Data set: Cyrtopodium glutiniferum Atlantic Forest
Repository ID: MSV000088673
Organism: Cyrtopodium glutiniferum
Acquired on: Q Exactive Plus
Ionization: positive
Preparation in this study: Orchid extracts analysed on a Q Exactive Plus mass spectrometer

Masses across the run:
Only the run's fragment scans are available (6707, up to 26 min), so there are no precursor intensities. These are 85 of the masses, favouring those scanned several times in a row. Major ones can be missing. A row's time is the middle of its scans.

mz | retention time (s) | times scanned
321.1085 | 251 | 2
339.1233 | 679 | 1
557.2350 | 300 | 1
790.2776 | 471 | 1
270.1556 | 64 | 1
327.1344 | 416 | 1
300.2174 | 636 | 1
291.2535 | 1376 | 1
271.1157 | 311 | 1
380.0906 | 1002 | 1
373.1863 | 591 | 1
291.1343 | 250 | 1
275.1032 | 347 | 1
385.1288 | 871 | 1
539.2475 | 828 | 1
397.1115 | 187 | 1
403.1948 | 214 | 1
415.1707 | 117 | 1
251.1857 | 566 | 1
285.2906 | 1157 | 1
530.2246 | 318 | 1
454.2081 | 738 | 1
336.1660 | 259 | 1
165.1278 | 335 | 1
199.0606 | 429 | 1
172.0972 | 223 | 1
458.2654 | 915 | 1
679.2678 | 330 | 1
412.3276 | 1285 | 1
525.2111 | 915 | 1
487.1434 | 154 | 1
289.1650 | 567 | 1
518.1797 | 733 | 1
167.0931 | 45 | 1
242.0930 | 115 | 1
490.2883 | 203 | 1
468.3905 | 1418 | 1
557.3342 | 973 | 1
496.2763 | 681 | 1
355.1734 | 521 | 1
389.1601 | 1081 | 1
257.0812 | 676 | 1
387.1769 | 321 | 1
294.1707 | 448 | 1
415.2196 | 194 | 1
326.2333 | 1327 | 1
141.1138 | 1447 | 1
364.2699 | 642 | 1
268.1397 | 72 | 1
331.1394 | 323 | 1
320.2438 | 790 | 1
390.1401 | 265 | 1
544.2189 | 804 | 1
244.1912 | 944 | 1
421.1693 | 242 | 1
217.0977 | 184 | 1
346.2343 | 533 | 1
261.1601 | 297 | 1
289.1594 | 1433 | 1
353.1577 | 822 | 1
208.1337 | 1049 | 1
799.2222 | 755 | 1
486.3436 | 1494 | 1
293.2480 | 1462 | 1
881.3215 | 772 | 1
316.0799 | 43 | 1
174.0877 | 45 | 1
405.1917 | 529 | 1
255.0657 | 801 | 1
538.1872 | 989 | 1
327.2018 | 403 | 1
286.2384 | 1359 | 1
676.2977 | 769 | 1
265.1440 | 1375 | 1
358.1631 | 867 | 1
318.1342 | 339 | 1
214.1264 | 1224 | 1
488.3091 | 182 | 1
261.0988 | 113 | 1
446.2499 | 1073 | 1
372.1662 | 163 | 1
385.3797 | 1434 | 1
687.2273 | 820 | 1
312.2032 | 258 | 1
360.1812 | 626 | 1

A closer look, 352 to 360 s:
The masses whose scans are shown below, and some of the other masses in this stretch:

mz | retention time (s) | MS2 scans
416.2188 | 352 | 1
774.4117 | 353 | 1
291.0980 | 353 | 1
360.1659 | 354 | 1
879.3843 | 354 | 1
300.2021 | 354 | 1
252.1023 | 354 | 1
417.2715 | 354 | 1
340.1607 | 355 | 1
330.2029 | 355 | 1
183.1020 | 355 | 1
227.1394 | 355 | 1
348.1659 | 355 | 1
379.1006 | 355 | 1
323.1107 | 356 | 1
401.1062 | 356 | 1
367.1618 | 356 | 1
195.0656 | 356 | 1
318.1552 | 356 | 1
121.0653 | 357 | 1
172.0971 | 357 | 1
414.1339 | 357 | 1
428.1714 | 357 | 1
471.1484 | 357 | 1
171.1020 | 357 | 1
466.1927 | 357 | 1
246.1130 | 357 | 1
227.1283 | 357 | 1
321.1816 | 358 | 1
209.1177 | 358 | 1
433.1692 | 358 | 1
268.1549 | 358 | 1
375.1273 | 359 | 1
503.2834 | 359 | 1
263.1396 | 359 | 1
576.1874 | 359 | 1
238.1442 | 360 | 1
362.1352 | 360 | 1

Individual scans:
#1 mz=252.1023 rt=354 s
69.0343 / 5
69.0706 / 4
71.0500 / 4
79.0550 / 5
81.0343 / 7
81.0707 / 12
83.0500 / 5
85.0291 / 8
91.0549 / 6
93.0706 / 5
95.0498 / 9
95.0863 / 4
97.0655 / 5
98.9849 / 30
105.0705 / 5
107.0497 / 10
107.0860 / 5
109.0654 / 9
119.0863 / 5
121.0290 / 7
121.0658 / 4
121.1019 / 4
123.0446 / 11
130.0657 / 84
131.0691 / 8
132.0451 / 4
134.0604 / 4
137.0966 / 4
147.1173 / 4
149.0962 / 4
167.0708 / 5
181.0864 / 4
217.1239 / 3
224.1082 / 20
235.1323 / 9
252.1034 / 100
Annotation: Tentative composition C16H14NO2+. (p = 0.60).
Peak assignments:
  252.1034 precursor
  224.1082 C15H14NO+
  134.0604 C8H8NO+
  132.0451 C8H6NO+
  130.0657 C9H8N+
  123.0446 C7H7O2+
  121.0658 C8H9O+
  121.0290 C7H5O2+
  109.0654 C7H9O+
  107.0497 C7H7O+
  105.0705 C8H9+
  97.0655 C6H9O+
  95.0498 C6H7O+
  93.0706 C7H9+
  91.0549 C7H7+
  85.0291 C4H5O2+
  83.0500 C5H7O+
  81.0707 C6H9+
  81.0343 C5H5O+
  79.0550 C6H7+
  71.0500 C4H7O+
  69.0343 C4H5O+

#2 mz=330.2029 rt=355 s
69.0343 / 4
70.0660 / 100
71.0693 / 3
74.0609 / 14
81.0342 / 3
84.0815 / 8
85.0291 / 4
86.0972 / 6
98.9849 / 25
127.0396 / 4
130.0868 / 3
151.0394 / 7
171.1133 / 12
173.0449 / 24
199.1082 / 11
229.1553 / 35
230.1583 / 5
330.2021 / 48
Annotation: [M+H]+ of C15H27N3O5; a weak lead is Ile-Pro-Thr, CCC(C)C(N)C(=O)N1CCCC1C(=O)NC(C(=O)O)C(C)O or something close to it. (p = 0.51).
Peak assignments:
  330.2021 precursor
  229.1553 C11H21N2O3+
  199.1082 C9H15N2O3+
  173.0449 C7H9O5+
  171.1133 C8H15N2O2+
  151.0394 C8H7O3+
  127.0396 C6H7O3+
  86.0972 C5H12N+
  84.0815 C5H10N+
  74.0609 C3H8NO+
  70.0660 C4H8N+

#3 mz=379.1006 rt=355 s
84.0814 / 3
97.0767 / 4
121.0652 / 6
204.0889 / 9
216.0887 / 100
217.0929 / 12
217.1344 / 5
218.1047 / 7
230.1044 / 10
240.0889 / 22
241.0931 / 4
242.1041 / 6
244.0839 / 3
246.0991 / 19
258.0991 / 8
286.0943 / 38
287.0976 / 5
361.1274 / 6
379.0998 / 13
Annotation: Small ions: 121.0652 C8H9O+. Candidate ion formulas, none certain: C14H23N2O6S2+, score 0.08. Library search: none.

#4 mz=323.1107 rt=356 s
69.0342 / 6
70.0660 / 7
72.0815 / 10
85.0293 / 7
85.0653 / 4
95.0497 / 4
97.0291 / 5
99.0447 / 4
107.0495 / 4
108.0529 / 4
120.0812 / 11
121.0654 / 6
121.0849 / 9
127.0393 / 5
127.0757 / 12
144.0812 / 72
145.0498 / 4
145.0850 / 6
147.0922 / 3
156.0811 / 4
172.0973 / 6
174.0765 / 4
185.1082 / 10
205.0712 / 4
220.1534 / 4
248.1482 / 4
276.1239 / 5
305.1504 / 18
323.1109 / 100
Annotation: Small ions: 172.0973 C8H14NO3+, 144.0812 C10H10N+, 127.0757 C7H11O2+, 127.0393 C6H7O3+, 121.0654 C8H9O+, 120.0812 C8H10N+, 107.0495 C7H7O+, 99.0447 C5H7O2+, 97.0291 C5H5O2+, 85.0653 C5H9O+, 85.0293 C4H5O2+, 72.0815 C4H10N+, 70.0660 C4H8N+, 69.0342 C4H5O+. Possible markers: 120.0812 (phenylalanine immonium). Formula: undetermined. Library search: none.

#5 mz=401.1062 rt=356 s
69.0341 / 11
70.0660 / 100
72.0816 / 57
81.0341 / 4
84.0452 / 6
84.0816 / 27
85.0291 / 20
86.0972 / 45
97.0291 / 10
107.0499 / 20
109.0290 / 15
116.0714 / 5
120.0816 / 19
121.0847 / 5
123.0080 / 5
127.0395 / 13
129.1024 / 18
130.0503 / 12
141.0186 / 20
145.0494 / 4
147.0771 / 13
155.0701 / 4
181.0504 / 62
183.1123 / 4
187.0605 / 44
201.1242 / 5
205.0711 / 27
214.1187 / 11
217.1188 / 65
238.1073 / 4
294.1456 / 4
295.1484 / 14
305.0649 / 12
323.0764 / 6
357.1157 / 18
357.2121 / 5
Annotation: Small ions: 147.0771 C5H11N2O3+, 130.0503 C5H8NO3+, 127.0395 C6H7O3+, 120.0816 C8H10N+, 116.0714 C5H10NO2+, 109.0290 C6H5O2+, 107.0499 C7H7O+, 97.0291 C5H5O2+, 86.0972 C5H12N+, 85.0291 C4H5O2+, 84.0816 C5H10N+, 84.0452 C4H6NO+, 72.0816 C4H10N+, 70.0660 C4H8N+, 69.0341 C4H5O+. Possible markers: 120.0816 (phenylalanine immonium), 86.0972 (leucine or isoleucine immonium), 84.0816 (lysine or pipecolate immonium). Candidate ion formulas, none certain: C13H17N6O9+, score 0.26. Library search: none.

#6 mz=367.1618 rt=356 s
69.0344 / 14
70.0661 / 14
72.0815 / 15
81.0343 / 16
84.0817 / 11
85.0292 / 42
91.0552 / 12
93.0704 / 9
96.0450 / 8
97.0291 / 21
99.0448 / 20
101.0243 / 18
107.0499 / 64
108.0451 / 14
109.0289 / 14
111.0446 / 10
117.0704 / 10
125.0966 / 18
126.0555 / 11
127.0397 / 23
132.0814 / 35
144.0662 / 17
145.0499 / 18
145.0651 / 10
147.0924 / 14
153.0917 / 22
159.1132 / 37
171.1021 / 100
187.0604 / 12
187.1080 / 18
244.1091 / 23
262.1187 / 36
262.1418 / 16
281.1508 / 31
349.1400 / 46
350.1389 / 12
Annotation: C16H23N4O6+; most likely C16H22N4O6 as [M+H]+. No structure assigned. A better scan would help confirm this. (p = 0.83).
Peak assignments:
  281.1508 C14H21N2O4+
  262.1418 C10H20N3O5+
  244.1091 C13H14N3O2+
  187.1080 C8H15N2O3+
  187.0604 C8H11O5+
  171.1021 C9H15O3+
  159.1132 C7H15N2O2+
  153.0917 C9H13O2+
  147.0924 C9H11N2+
  145.0651 C10H9O+
  145.0499 C6H9O4+
  144.0662 C6H10NO3+
  132.0814 C9H10N+
  127.0397 C6H7O3+
  126.0555 C6H8NO2+
  125.0966 C8H13O+
  117.0704 C9H9+
  111.0446 C6H7O2+
  109.0289 C6H5O2+
  108.0451 C6H6NO+
  107.0499 C7H7O+
  101.0243 C4H5O3+
  99.0448 C5H7O2+
  97.0291 C5H5O2+
  96.0450 C5H6NO+
  93.0704 C7H9+
  91.0552 C7H7+
  85.0292 C4H5O2+
  84.0817 C5H10N+
  81.0343 C5H5O+
  72.0815 C4H10N+
  70.0661 C4H8N+
  69.0344 C4H5O+

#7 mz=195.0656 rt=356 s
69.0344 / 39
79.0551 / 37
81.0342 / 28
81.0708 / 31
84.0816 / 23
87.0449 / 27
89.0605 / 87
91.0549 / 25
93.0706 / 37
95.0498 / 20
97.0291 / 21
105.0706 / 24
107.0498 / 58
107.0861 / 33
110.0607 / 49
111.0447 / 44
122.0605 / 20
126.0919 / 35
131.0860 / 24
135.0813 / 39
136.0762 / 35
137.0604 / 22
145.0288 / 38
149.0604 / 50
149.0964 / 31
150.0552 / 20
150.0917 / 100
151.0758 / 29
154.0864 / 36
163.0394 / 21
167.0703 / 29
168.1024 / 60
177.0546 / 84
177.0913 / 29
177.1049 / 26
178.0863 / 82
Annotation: Mass differences fit H2O to 177.0546, CO to 167.0703, CO2 to 151.0758, CH2O2 to 149.0604. Small ions: 137.0604 C8H9O2+, 135.0813 C9H11O+, 122.0605 C7H8NO+, 111.0447 C6H7O2+, 107.0861 C8H11+, 107.0498 C7H7O+, 105.0706 C8H9+, 97.0291 C5H5O2+, 95.0498 C6H7O+, 93.0706 C7H9+, 91.0549 C7H7+, 89.0605 C4H9O2+, 87.0449 C4H7O2+, 81.0708 C6H9+, 81.0342 C5H5O+, 79.0551 C6H7+. Possible markers: 91.0549 (benzyl or tropylium), 89.0605 (polyethylene glycol unit). Formula: undetermined. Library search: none.

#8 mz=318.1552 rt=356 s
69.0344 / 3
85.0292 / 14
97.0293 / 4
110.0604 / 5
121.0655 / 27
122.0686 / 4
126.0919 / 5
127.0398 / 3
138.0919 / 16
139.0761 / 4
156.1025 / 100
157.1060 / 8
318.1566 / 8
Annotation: Ion formula C14H24NO7+; adduct and structure open. (p = 1.00).
Peak assignments:
  318.1566 precursor
  156.1025 C8H14NO2+
  138.0919 C8H12NO+
  126.0919 C7H12NO+
  121.0655 C8H9O+
  110.0604 C6H8NO+
  97.0293 C5H5O2+
  85.0292 C4H5O2+

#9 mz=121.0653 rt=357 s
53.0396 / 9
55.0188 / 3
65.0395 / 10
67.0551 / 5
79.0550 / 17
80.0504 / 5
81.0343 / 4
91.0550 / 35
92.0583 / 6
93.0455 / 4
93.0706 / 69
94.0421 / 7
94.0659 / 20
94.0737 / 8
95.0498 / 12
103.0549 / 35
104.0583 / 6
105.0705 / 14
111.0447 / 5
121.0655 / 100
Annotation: Ion formula C8H9O+; adduct and structure open. (p = 1.00).
Peak assignments:
  121.0655 precursor
  103.0549 C8H7+
  95.0498 C6H7O+
  94.0421 C6H6O+•
  93.0706 C7H9+
  91.0550 C7H7+
  81.0343 C5H5O+
  79.0550 C6H7+
  67.0551 C5H7+
  65.0395 C5H5+
  55.0188 C3H3O+
  53.0396 C4H5+

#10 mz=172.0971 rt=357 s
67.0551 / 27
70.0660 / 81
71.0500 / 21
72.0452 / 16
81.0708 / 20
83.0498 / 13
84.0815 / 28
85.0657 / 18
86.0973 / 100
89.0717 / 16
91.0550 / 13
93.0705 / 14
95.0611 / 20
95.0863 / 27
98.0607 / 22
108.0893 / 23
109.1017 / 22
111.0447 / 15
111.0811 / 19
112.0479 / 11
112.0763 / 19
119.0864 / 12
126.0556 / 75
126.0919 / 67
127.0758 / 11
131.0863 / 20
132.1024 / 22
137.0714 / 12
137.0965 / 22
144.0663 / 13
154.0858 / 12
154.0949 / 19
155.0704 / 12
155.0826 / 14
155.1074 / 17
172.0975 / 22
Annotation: C8H14NO3+; most likely C8H13NO3 as [M+H]+. No structure assigned. (p = 0.85).
Peak assignments:
  172.0975 precursor
  155.0704 C8H11O3+
  144.0663 C6H10NO3+
  127.0758 C7H11O2+
  126.0919 C7H12NO+
  126.0556 C6H8NO2+
  112.0763 C6H10NO+
  111.0811 C7H11O+
  111.0447 C6H7O2+
  98.0607 C5H8NO+
  95.0863 C7H11+
  93.0705 C7H9+
  91.0550 C7H7+
  86.0973 C5H12N+
  85.0657 C5H9O+
  84.0815 C5H10N+
  83.0498 C5H7O+
  81.0708 C6H9+
  72.0452 C3H6NO+
  71.0500 C4H7O+
  70.0660 C4H8N+
  67.0551 C5H7+

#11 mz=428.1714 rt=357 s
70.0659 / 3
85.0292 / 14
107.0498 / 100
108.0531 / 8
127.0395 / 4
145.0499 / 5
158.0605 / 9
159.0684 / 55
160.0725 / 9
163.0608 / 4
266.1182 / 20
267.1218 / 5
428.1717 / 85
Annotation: C23H26NO7+; most likely C23H25NO7 as [M+H]+. No structure assigned. (p = 0.75).
Peak assignments:
  428.1717 precursor
  266.1182 C17H16NO2+
  163.0608 C6H11O5+
  159.0684 C10H9NO+•
  158.0605 C10H8NO+
  145.0499 C6H9O4+
  107.0498 C7H7O+
  85.0292 C4H5O2+

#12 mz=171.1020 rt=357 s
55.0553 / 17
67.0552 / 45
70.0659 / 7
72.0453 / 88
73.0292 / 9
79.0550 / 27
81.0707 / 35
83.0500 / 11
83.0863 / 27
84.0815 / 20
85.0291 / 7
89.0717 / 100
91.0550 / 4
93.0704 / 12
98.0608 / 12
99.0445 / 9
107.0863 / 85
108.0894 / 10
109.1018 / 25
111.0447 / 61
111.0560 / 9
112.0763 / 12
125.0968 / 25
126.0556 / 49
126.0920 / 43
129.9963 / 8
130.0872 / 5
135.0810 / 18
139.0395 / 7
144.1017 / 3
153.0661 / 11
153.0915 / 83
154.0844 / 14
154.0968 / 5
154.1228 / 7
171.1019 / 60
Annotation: Mass differences fit H2O to 153.0915, 2 H2O to 135.0810, CH2O2 to 125.0968, CH2O2 + H2O to 107.0863. Small ions: 126.0920 C7H12NO+, 126.0556 C6H8NO2+, 125.0968 C8H13O+, 112.0763 C6H10NO+, 111.0560 C5H7N2O+, 111.0447 C6H7O2+, 109.1018 C8H13+, 107.0863 C8H11+, 99.0445 C5H7O2+, 98.0608 C5H8NO+, 93.0704 C7H9+, 85.0291 C4H5O2+, 83.0863 C6H11+, 83.0500 C5H7O+, 81.0707 C6H9+, 79.0550 C6H7+, 73.0292 C3H5O2+. Formula: undetermined. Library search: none.

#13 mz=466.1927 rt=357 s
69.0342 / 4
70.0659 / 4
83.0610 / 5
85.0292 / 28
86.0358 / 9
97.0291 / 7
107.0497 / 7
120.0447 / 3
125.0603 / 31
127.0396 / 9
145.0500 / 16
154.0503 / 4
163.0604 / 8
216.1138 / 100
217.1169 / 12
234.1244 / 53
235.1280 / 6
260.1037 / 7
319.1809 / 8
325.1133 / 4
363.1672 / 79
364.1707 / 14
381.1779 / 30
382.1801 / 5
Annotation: C19H32NO12+; most likely C19H28O12 as [M+NH4]+. No structure assigned. (p = 0.84).
Peak assignments:
  381.1779 C16H29O10+
  363.1672 C16H27O9+
  163.0604 C6H11O5+
  145.0500 C6H9O4+
  127.0396 C6H7O3+
  125.0603 C7H9O2+
  107.0497 C7H7O+
  97.0291 C5H5O2+
  85.0292 C4H5O2+
Candidates for C19H28O12 [M+NH4]+, with the chance of each:
  COc1ccc(OC2OC(CO)C(OC3OC(CO)C(O)C(O)C3O)C(O)C2O)cc1: 0.09
  COc1ccccc1OC1OC(COC2OC(CO)C(O)C(O)C2O)C(O)C(O)C1O: 0.03
  none of these: 0.88

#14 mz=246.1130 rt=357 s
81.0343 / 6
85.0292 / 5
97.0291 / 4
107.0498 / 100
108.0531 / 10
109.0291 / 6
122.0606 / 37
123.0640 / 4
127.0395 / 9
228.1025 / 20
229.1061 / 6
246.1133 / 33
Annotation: Ion formula C14H16NO3+; adduct and structure open. (p = 1.00).
Peak assignments:
  246.1133 precursor
  228.1025 C14H14NO2+
  127.0395 C6H7O3+
  122.0606 C7H8NO+
  109.0291 C6H5O2+
  107.0498 C7H7O+
  97.0291 C5H5O2+
  85.0292 C4H5O2+
  81.0343 C5H5O+

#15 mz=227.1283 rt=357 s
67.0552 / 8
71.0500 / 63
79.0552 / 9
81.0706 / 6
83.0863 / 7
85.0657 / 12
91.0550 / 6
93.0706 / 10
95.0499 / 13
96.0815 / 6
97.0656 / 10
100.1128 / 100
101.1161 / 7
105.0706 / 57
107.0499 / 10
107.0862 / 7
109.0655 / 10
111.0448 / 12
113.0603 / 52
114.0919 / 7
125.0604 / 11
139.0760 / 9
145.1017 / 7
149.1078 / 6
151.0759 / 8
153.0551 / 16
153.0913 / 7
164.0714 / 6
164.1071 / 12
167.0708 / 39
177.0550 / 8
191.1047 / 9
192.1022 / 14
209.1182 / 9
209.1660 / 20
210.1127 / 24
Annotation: C12H19O4+; most likely C12H18O4 as [M+H]+. No structure assigned. (p = 0.97).
Peak assignments:
  209.1182 C12H17O3+
  167.0708 C9H11O3+
  153.0913 C9H13O2+
  153.0551 C8H9O3+
  151.0759 C9H11O2+
  145.1017 C11H13+
  139.0760 C8H11O2+
  125.0604 C7H9O2+
  113.0603 C6H9O2+
  111.0448 C6H7O2+
  109.0655 C7H9O+
  107.0862 C8H11+
  107.0499 C7H7O+
  105.0706 C8H9+
  97.0656 C6H9O+
  95.0499 C6H7O+
  93.0706 C7H9+
  91.0550 C7H7+
  85.0657 C5H9O+
  83.0863 C6H11+
  81.0706 C6H9+
  79.0552 C6H7+
  71.0500 C4H7O+
  67.0552 C5H7+

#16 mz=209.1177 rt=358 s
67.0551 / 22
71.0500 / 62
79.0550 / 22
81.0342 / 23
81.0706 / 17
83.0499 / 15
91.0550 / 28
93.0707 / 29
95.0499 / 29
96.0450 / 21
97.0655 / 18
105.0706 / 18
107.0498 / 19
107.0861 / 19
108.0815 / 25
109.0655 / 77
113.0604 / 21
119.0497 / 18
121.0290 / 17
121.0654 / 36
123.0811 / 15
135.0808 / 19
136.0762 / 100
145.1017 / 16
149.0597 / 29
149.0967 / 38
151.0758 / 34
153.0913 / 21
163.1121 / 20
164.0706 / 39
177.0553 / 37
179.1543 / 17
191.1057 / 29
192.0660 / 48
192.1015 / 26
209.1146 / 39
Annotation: Ion formula C12H17O3+; adduct and structure open. (p = 1.00).
Peak assignments:
  163.1121 C11H15O+
  153.0913 C9H13O2+
  151.0758 C9H11O2+
  149.0967 C10H13O+
  149.0597 C9H9O2+
  145.1017 C11H13+
  135.0808 C9H11O+
  123.0811 C8H11O+
  121.0654 C8H9O+
  121.0290 C7H5O2+
  119.0497 C8H7O+
  113.0604 C6H9O2+
  109.0655 C7H9O+
  107.0861 C8H11+
  107.0498 C7H7O+
  105.0706 C8H9+
  97.0655 C6H9O+
  95.0499 C6H7O+
  93.0707 C7H9+
  91.0550 C7H7+
  83.0499 C5H7O+
  81.0706 C6H9+
  81.0342 C5H5O+
  79.0550 C6H7+
  71.0500 C4H7O+
  67.0551 C5H7+

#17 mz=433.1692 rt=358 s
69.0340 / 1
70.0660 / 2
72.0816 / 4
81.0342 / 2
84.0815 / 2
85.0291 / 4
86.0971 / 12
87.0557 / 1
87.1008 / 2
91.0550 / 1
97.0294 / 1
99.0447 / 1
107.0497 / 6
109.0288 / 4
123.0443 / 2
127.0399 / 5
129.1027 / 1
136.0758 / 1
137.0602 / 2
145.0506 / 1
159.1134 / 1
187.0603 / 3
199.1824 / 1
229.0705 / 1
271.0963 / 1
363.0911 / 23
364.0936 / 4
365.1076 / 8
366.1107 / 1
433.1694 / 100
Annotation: Mass differences fit C5H8 to 365.1076. Small ions: 127.0399 C6H7O3+, 123.0443 C7H7O2+, 109.0288 C6H5O2+, 107.0497 C7H7O+, 86.0971 C5H12N+, 85.0291 C4H5O2+, 84.0815 C5H10N+, 81.0342 C5H5O+, 72.0816 C4H10N+, 70.0660 C4H8N+. Possible markers: 86.0971 (leucine or isoleucine immonium). Formula: undetermined. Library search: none.

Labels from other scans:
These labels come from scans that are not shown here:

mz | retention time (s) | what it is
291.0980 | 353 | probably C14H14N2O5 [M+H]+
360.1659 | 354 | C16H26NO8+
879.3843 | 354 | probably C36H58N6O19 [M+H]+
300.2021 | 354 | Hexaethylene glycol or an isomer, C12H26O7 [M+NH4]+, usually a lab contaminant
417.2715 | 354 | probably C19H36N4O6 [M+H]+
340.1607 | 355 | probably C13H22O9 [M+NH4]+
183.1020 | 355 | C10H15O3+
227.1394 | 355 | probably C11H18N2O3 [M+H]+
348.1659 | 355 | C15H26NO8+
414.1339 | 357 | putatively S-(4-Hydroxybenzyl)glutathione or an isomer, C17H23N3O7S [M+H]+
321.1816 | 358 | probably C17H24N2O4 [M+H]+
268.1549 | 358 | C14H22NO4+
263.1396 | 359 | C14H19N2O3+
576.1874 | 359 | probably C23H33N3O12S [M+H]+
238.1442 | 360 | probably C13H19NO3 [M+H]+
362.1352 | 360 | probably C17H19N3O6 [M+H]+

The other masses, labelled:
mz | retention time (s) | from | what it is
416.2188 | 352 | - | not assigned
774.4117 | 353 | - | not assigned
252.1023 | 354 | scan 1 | tentatively C16H14NO2+
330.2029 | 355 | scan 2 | tentatively Ile-Pro-Thr or an isomer, C15H27N3O5 [M+H]+
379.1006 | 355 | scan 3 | not assigned
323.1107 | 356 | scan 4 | not assigned
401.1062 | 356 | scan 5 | not assigned
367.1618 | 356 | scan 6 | probably C16H22N4O6 [M+H]+
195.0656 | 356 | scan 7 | not assigned
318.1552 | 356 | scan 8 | C14H24NO7+
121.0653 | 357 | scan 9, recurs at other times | C8H9O+ (perhaps background, or a peak's tail)
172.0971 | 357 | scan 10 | probably C8H13NO3 [M+H]+
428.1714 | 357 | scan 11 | probably C23H25NO7 [M+H]+
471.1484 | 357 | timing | probably [M+Na]+ of the molecule that gives 466.1927 (C19H28O12)
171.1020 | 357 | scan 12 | not assigned
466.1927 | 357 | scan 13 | probably C19H28O12 [M+NH4]+
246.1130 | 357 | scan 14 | C14H16NO3+
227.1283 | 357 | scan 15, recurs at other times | probably C12H18O4 [M+H]+ (perhaps background, or a peak's tail)
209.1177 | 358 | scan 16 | C12H17O3+
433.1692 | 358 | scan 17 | not assigned
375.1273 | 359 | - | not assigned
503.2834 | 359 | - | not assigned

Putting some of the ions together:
- At 357 s, 2 masses probably come from one molecule, C19H28O12: 466.1927 [M+NH4]+ and 471.1484 [M+Na]+.